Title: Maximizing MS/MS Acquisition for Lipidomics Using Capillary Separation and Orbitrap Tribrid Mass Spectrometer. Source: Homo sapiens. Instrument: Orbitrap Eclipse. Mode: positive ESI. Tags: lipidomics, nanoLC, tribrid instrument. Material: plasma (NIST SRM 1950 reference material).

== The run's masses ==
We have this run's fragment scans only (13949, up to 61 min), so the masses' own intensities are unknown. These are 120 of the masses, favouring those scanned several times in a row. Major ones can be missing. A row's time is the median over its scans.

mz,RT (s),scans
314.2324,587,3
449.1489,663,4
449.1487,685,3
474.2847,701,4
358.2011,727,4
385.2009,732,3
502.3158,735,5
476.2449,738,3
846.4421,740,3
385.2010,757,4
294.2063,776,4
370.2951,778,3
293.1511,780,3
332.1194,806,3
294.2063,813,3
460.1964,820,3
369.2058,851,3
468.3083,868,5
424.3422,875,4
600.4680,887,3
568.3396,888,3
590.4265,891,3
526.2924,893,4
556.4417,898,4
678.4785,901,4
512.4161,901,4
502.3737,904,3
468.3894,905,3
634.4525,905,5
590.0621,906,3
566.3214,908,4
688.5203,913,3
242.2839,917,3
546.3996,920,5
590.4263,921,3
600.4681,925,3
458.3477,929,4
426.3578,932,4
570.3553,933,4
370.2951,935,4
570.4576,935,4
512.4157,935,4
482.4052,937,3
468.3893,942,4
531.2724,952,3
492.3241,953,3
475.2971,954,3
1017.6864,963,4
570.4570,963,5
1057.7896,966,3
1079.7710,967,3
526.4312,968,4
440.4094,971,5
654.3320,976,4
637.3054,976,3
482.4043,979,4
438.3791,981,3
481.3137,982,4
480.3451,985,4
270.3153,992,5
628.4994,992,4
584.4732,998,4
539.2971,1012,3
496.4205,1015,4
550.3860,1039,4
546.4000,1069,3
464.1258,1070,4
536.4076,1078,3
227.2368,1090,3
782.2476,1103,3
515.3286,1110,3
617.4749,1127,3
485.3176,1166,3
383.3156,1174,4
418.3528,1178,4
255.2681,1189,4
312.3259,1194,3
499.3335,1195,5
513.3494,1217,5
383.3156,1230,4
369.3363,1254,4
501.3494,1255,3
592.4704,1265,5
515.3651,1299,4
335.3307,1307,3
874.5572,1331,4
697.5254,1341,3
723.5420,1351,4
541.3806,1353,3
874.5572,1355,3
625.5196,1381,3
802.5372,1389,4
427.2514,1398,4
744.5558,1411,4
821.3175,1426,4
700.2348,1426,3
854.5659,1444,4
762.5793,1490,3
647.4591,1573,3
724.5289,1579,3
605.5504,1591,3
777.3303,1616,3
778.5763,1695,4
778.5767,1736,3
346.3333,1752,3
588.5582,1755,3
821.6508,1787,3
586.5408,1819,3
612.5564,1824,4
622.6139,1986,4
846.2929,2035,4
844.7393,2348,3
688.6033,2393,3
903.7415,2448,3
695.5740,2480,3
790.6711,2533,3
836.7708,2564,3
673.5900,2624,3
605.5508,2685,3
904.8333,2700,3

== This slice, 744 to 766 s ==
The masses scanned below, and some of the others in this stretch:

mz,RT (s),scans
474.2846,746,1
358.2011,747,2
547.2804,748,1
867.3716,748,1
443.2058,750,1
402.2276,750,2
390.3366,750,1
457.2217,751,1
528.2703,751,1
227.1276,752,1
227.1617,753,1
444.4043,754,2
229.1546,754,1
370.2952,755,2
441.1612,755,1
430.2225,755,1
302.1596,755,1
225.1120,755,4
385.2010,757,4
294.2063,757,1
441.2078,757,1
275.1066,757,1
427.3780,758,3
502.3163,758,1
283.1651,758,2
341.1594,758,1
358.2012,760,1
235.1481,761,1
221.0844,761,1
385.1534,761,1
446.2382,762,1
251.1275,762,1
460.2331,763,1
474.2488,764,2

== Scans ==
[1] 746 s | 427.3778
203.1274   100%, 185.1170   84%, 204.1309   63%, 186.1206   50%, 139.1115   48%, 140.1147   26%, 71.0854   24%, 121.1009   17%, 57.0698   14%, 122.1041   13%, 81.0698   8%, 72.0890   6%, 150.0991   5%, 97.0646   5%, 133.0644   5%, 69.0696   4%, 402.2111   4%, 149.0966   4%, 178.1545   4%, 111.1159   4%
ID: C26H51O4+; most likely C26H50O4 as [M+H]+. No structure assigned. Likely class: Fatty Acyls.
Candidates for C26H50O4 [M+H]+, with the chance of each:
- bis (2ethylhexyl) sebacate, CCCCC(CC)COC(=O)CCCCCCCCC(=O)OCC(CC)CCCC, p=0.10
- Dioctyl sebacate, CCCCCCCCOC(=O)CCCCCCCCC(=O)OCCCCCCCC, p=0.10
- bis(6-methylheptyl) decanedioate, CC(C)CCCCCOC(=O)CCCCCCCCC(=O)OCCCCCC(C)C, p=0.03
- none of these, p=0.77
Peak assignments:
- 203.1274 = C10H19O4+
- 185.1170 = C10H17O3+
- 139.1115 = C9H15O+
- 133.0644 = C9H9O+
- 121.1009 = C9H13+
- 97.0646 = C6H9O+
- 81.0698 = C6H9+
- 71.0854 = C5H11+
- 69.0696 = C5H9+
- 57.0698 = C4H9+

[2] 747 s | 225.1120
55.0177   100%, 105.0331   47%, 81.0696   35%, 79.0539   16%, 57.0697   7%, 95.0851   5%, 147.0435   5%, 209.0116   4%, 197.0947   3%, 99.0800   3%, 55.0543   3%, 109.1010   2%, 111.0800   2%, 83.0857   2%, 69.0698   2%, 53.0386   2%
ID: C12H17O4+; most likely C12H16O4 as [M+H]+. No structure assigned.
Candidates for C12H16O4 [M+H]+, with the chance of each:
- (2-prop-2-enoyloxycyclohexyl) prop-2-enoate, C=CC(=O)OC1CCCCC1OC(=O)C=C, p=0.08
- (4-prop-2-enoyloxycyclohexyl) prop-2-enoate, C=CC(=O)OC1CCC(OC(=O)C=C)CC1, p=0.08
- (3-prop-2-enoyloxycyclohexyl) prop-2-enoate, C=CC(=O)OC1CCCC(OC(=O)C=C)C1, p=0.03
- none of these, p=0.81
Peak assignments:
- 147.0435 = C9H7O2+
- 105.0331 = C7H5O+ loss of C5H12O3
- 95.0851 = C7H11+ loss of C5H6O4
- 81.0696 = C6H9+ loss of C6H8O4
- 79.0539 = C6H7+ loss of C6H10O4
- 57.0697 = C4H9+ loss of C8H8O4
- 55.0177 = C3H3O+ loss of C9H14O3

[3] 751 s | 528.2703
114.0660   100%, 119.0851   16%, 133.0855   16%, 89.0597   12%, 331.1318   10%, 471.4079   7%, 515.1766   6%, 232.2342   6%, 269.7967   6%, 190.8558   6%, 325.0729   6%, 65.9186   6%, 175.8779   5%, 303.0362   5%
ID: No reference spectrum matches. Candidate ion formulas, none certain: C28H38N3O7+ 0.17. Low-mass fragments fit 133.0855 C6H13O3+, 119.0851 C9H11+, 114.0660 C4H8N3O+, 89.0597 C4H9O2+.

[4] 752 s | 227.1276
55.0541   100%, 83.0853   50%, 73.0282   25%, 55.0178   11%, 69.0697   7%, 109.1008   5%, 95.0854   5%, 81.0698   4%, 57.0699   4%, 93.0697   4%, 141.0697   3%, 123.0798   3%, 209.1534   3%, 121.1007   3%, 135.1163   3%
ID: Ion formula C12H19O4+; adduct and structure open.
Peak assignments:
- 109.1008 = C8H13+ loss of C4H6O4
- 95.0854 = C7H11+ loss of C5H8O4
- 83.0853 = C6H11+ loss of C6H8O4
- 81.0698 = C6H9+ loss of C6H10O4
- 73.0282 = C3H5O2+ loss of C9H14O2
- 69.0697 = C5H9+ loss of C7H10O4
- 55.0541 = C4H7+ loss of C8H12O4
- 55.0178 = C3H3O+ loss of C9H16O3

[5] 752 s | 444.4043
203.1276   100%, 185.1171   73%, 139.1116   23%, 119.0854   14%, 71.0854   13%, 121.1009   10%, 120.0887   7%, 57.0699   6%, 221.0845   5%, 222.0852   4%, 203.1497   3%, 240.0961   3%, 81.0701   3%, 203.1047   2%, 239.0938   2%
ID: C26H54NO4+; most likely C26H50O4 as [M+NH4]+. No structure assigned.
Candidates for C26H50O4 [M+NH4]+, with the chance of each:
- bis (2ethylhexyl) sebacate, CCCCC(CC)COC(=O)CCCCCCCCC(=O)OCC(CC)CCCC, p=0.22
- Dioctyl sebacate, CCCCCCCCOC(=O)CCCCCCCCC(=O)OCCCCCCCC, p=0.08
- none of these, p=0.70
Peak assignments:
- 203.1276 = C10H19O4+
- 185.1171 = C10H17O3+
- 139.1116 = C9H15O+
- 121.1009 = C9H13+
- 119.0854 = C9H11+
- 71.0854 = C5H11+
- 57.0699 = C4H9+

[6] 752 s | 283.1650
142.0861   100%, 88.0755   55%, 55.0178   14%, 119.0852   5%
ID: Ion formula probably C14H23N2O4+.
Peak assignments:
- 142.0861 = C7H12NO2+ loss of C7H11NO2
- 119.0852 = C9H11+ loss of C5H12N2O4
- 88.0755 = C4H10NO+ loss of C10H13NO3
- 55.0178 = C3H3O+

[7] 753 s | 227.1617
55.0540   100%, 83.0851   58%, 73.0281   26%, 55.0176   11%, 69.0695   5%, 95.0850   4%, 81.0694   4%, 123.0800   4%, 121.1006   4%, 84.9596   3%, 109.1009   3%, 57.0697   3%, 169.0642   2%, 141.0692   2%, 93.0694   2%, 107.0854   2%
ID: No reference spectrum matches. Candidate ion formulas, none certain: C11H24NaO3+ 0.11.

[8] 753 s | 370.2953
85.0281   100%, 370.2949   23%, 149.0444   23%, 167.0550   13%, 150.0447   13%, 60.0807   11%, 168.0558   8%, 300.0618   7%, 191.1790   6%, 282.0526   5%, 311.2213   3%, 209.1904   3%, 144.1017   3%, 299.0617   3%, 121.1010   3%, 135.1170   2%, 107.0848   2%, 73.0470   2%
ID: [M+H]+ of CAR 14:1, C21H39NO4 (rule-based lipid annotation).
Peak assignments:
- 370.2949 = C21H40NO4+ (precursor)
- 191.1790 = C14H23+ loss of C7H17NO4
- 85.0281 = C4H5O2+
- 60.0807 = C3H10N+

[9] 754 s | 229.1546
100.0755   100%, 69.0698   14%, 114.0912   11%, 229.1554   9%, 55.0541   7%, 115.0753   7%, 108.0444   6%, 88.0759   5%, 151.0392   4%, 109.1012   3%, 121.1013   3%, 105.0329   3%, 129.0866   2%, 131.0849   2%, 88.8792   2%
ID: Ion formula probably C11H21N2O3+.
Peak assignments:
- 229.1554 = C11H21N2O3+ (precursor)
- 115.0753 = C6H11O2+ loss of C5H10N2O
- 114.0912 = C6H12NO+ loss of C5H9NO2
- 108.0444 = C6H6NO+
- 100.0755 = C5H10NO+ loss of C6H11NO2
- 88.0759 = C4H10NO+ loss of C7H11NO2
- 69.0698 = C5H9+ loss of C6H12N2O3
- 55.0541 = C4H7+ loss of C7H14N2O3

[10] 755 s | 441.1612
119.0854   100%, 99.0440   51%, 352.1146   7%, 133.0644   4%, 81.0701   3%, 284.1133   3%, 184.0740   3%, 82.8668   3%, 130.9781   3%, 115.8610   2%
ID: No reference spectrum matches. No confident formula. Low-mass fragments fit 119.0854 C9H11+, 99.0440 C5H7O2+.

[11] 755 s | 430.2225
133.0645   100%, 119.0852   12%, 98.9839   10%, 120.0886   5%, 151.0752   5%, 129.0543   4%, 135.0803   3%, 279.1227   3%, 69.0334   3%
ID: C24H32NO6+; most likely C24H28O6 as [M+NH4]+. No structure assigned. This scan alone may not settle the call.
Peak assignments:
- 151.0752 = C9H11O2+
- 133.0645 = C9H9O+
- 129.0543 = C6H9O3+
- 119.0852 = C9H11+

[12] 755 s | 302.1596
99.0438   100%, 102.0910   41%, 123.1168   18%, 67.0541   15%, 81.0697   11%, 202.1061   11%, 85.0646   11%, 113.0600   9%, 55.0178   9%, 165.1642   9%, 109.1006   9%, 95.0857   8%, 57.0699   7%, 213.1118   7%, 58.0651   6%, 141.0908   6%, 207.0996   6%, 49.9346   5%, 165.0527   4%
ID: Ion formula C14H24NO6+; adduct and structure open.
Peak assignments:
- 213.1118 = C11H17O4+ loss of C3H7NO2
- 202.1061 = C9H16NO4+ loss of C5H8O2
- 165.1642 = C12H21+ loss of C2H3NO6
- 141.0908 = C8H13O2+ loss of C6H11NO4
- 123.1168 = C9H15+ loss of C5H9NO6
- 113.0600 = C6H9O2+ loss of C8H15NO4
- 109.1006 = C8H13+ loss of C6H11NO6
- 102.0910 = C5H12NO+
- 99.0438 = C5H7O2+
- 95.0857 = C7H11+
- 85.0646 = C5H9O+
- 81.0697 = C6H9+
- 67.0541 = C5H7+
- 58.0651 = C3H8N+
- 57.0699 = C4H9+
- 55.0178 = C3H3O+

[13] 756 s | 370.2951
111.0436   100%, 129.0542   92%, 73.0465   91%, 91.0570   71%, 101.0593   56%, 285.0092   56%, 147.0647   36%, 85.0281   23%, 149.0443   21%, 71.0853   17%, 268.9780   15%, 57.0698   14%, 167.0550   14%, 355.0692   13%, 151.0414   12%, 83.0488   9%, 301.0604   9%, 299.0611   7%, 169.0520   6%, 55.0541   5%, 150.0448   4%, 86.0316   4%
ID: C21H40NO4+; most likely C21H36O4 as [M+NH4]+. No structure assigned.
Peak assignments:
- 147.0647 = C6H11O4+
- 129.0542 = C6H9O3+
- 111.0436 = C6H7O2+
- 101.0593 = C5H9O2+
- 85.0281 = C4H5O2+
- 83.0488 = C5H7O+
- 71.0853 = C5H11+
- 57.0698 = C4H9+
- 55.0541 = C4H7+

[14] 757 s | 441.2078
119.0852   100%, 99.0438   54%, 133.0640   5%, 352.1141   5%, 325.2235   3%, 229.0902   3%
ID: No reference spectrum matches. No confident formula. Low-mass fragments fit 119.0852 C9H11+, 99.0438 C5H7O2+.

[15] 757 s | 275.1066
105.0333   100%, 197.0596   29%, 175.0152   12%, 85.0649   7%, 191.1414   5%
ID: C19H15O2+; most likely C19H14O2 as [M+H]+. No structure assigned. Likely class: Benzene and substituted derivatives.
Candidates for C19H14O2 [M+H]+, with the chance of each:
- 4-Phenoxybenzophenone, O=C(c1ccccc1)c1ccc(Oc2ccccc2)cc1, p=0.19
- [4-(4-hydroxyphenyl)phenyl]-phenylmethanone, O=C(c1ccccc1)c1ccc(-c2ccc(O)cc2)cc1, p=0.11
- none of these, p=0.70
Peak assignments:
- 197.0596 = C13H9O2+ loss of C6H6
- 105.0333 = C7H5O+ loss of C12H10O

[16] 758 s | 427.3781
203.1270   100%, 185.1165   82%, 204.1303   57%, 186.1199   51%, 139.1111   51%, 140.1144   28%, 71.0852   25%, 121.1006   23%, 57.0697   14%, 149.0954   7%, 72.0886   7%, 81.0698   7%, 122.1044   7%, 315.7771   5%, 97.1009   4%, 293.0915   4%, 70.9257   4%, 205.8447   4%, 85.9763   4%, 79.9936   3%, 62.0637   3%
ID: C26H51O4+; most likely C26H50O4 as [M+H]+. No structure assigned. Likely class: Fatty Acyls.
Candidates for C26H50O4 [M+H]+, with the chance of each:
- bis (2ethylhexyl) sebacate, CCCCC(CC)COC(=O)CCCCCCCCC(=O)OCC(CC)CCCC, p=0.10
- Dioctyl sebacate, CCCCCCCCOC(=O)CCCCCCCCC(=O)OCCCCCCCC, p=0.10
- bis(6-methylheptyl) decanedioate, CC(C)CCCCCOC(=O)CCCCCCCCC(=O)OCCCCCC(C)C, p=0.03
- none of these, p=0.77
Peak assignments:
- 203.1270 = C10H19O4+
- 185.1165 = C10H17O3+
- 149.0954 = C10H13O+
- 139.1111 = C9H15O+
- 121.1006 = C9H13+
- 97.1009 = C7H13+
- 81.0698 = C6H9+
- 71.0852 = C5H11+
- 57.0697 = C4H9+

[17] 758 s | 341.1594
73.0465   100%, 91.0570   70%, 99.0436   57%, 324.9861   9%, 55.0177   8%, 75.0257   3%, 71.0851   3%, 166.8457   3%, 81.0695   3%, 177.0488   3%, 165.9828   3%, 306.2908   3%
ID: Ion formula probably C17H25O7+. Another ion of the same compound would help confirm this. Some main peaks are unassigned, so the spectrum may be mixed.

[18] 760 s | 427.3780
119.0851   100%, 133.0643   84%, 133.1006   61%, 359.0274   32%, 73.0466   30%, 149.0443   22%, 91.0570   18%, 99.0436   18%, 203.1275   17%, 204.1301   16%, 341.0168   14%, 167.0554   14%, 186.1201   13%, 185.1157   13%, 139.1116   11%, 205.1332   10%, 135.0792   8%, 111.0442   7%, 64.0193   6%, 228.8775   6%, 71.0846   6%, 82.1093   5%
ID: C26H51O4+; most likely C26H50O4 as [M+H]+. No structure assigned. Likely class: Fatty Acyls.
Candidates for C26H50O4 [M+H]+, with the chance of each:
- Dioctyl sebacate, CCCCCCCCOC(=O)CCCCCCCCC(=O)OCCCCCCCC, p=0.15
- bis (2ethylhexyl) sebacate, CCCCC(CC)COC(=O)CCCCCCCCC(=O)OCC(CC)CCCC, p=0.07
- none of these, p=0.78
Peak assignments:
- 203.1275 = C10H19O4+
- 139.1116 = C9H15O+
- 135.0792 = C9H11O+
- 133.1006 = C10H13+
- 133.0643 = C9H9O+
- 119.0851 = C9H11+
- 111.0442 = C6H7O2+
- 99.0436 = C5H7O2+
- 71.0846 = C5H11+

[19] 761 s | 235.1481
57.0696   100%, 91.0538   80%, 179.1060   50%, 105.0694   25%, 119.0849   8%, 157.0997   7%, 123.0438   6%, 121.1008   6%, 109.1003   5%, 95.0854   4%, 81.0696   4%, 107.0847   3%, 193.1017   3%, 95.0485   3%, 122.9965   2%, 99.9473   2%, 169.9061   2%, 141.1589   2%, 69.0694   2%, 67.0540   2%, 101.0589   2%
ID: Ion formula probably C18H19+.
Peak assignments:
- 121.1008 = C9H13+ loss of C9H6
- 119.0849 = C9H11+ loss of C9H8
- 109.1003 = C8H13+ loss of C10H6
- 105.0694 = C8H9+ loss of C10H10
- 95.0854 = C7H11+ loss of C11H8
- 91.0538 = C7H7+ loss of C11H12
- 57.0696 = C4H9+ loss of C14H10

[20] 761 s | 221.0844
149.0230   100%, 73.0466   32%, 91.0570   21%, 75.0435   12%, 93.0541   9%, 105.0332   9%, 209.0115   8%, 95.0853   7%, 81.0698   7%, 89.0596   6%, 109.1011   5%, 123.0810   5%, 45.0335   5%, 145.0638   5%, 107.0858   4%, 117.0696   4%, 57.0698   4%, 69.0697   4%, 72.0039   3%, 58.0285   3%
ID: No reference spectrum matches. No confident formula. Low-mass fragments fit 109.1011 C8H13+, 95.0853 C7H11+, 93.0541 C3H9O3+, 89.0596 C4H9O2+, 81.0698 C6H9+, 75.0435 C3H7O2+, 45.0335 C2H5O+.

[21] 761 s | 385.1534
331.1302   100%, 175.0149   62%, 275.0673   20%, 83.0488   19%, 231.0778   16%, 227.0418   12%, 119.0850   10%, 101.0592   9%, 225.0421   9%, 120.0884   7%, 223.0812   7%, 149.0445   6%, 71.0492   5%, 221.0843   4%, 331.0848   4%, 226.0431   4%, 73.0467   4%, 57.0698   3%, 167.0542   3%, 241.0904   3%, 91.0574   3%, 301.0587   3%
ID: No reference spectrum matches. No confident formula. Low-mass fragments fit 149.0445 C5H9O5+, 119.0850 C9H11+, 101.0592 C5H9O2+, 83.0488 C5H7O+.

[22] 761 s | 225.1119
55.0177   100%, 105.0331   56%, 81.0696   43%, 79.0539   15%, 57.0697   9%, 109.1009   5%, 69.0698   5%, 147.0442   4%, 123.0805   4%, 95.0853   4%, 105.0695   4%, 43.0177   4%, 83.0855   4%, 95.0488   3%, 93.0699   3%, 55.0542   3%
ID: Ion formula C12H17O4+; adduct and structure open.
Peak assignments:
- 147.0442 = C9H7O2+
- 123.0805 = C8H11O+ loss of C4H6O3
- 109.1009 = C8H13+ loss of C4H4O4
- 105.0331 = C7H5O+ loss of C5H12O3
- 81.0696 = C6H9+ loss of C6H8O4
- 79.0539 = C6H7+ loss of C6H10O4
- 69.0698 = C5H9+ loss of C7H8O4
- 57.0697 = C4H9+ loss of C8H8O4
- 55.0177 = C3H3O+ loss of C9H14O3

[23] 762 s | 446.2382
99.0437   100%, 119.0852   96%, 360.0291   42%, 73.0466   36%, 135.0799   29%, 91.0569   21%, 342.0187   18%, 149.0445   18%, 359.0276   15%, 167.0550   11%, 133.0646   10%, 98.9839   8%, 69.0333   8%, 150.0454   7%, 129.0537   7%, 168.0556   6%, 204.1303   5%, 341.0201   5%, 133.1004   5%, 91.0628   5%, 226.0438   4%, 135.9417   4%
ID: C21H36NO9+; most likely C21H32O9 as [M+NH4]+. No structure assigned.
Peak assignments:
- 167.0550 = C5H11O6+
- 149.0445 = C5H9O5+
- 135.0799 = C9H11O+
- 133.1004 = C10H13+
- 133.0646 = C9H9O+
- 129.0537 = C6H9O3+
- 119.0852 = C9H11+
- 99.0437 = C5H7O2+
- 69.0333 = C4H5O+

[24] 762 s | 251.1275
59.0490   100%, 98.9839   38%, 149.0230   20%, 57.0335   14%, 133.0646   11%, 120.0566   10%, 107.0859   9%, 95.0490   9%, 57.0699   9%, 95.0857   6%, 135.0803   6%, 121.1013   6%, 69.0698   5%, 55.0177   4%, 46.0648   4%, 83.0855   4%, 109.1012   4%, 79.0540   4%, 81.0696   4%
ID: C14H19O4+; most likely C14H18O4 as [M+H]+. No structure assigned.
Candidates for C14H18O4 [M+H]+, with the chance of each:
- Dipropyl phthalate, CCCOC(=O)c1ccccc1C(=O)OCCC, p=0.27
- CC1COC(c2ccc(C3OCC(C)O3)cc2)O1, p=0.06
- ethyl 2-(4-acetylphenoxy)-2-methylpropanoate, CCOC(=O)C(C)(C)Oc1ccc(C(C)=O)cc1, p=0.03
- CC(C)(O)C(=O)c1ccc(C(=O)C(C)(C)O)cc1, p=0.03
- none of these, p=0.61
Peak assignments:
- 149.0230 = C8H5O3+ loss of C6H14O
- 135.0803 = C9H11O+ loss of C5H8O3
- 133.0646 = C9H9O+ loss of C5H10O3
- 121.1013 = C9H13+ loss of C5H6O4
- 107.0859 = C8H11+ loss of C6H8O4
- 95.0857 = C7H11+ loss of C7H8O4
- 95.0490 = C6H7O+ loss of C8H12O3
- 83.0855 = C6H11+ loss of C8H8O4
- 69.0698 = C5H9+ loss of C9H10O4
- 59.0490 = C3H7O+ loss of C11H12O3
- 57.0699 = C4H9+ loss of C10H10O4
- 57.0335 = C3H5O+ loss of C11H14O3
- 55.0177 = C3H3O+ loss of C11H16O3

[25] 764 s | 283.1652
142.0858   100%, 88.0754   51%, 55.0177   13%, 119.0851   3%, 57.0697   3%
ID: Ion formula probably C14H23N2O4+.
Peak assignments:
- 142.0858 = C7H12NO2+ loss of C7H11NO2
- 88.0754 = C4H10NO+ loss of C10H13NO3
- 55.0177 = C3H3O+

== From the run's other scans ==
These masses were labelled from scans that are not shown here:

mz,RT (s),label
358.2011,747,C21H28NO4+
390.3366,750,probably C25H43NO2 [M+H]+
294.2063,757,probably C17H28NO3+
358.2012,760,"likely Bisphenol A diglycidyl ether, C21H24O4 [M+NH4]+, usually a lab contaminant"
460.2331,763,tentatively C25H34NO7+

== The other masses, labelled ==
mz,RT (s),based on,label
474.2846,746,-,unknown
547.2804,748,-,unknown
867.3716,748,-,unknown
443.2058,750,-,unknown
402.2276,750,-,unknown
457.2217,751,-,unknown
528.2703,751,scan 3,unknown
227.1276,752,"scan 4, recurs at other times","C12H19O4+ (perhaps background, or a peak's tail)"
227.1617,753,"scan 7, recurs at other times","unknown (perhaps background, or a peak's tail)"
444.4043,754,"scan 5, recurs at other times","probably C26H50O4 [M+NH4]+ (perhaps background, or a peak's tail)"
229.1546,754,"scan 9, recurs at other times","tentatively C11H21N2O3+ (perhaps background, or a peak's tail)"
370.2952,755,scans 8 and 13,"CAR 14:1, C21H39NO4 [M+H]+"
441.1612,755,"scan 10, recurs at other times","unknown (perhaps background, or a peak's tail)"
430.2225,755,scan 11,probably C24H28O6 [M+NH4]+
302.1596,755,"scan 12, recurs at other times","C14H24NO6+ (perhaps background, or a peak's tail)"
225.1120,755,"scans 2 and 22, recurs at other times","probably C12H16O4 [M+H]+ (perhaps background, or a peak's tail)"
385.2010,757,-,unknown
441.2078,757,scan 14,unknown
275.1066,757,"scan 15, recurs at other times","probably C19H14O2 [M+H]+ (perhaps background, or a peak's tail)"
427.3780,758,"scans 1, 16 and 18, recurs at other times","probably C26H50O4 [M+H]+ (perhaps background, or a peak's tail)"
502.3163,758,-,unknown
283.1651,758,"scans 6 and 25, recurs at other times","tentatively C14H23N2O4+ (perhaps background, or a peak's tail)"
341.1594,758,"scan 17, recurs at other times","tentatively C17H25O7+ (the spectrum may be mixed) (perhaps background, or a peak's tail)"
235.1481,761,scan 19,tentatively C18H19+
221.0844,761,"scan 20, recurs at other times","unknown (perhaps background, or a peak's tail)"
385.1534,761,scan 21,unknown
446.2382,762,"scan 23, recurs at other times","probably C21H32O9 [M+NH4]+ (perhaps background, or a peak's tail)"
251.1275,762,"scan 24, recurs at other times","probably C14H18O4 [M+H]+ (perhaps background, or a peak's tail)"
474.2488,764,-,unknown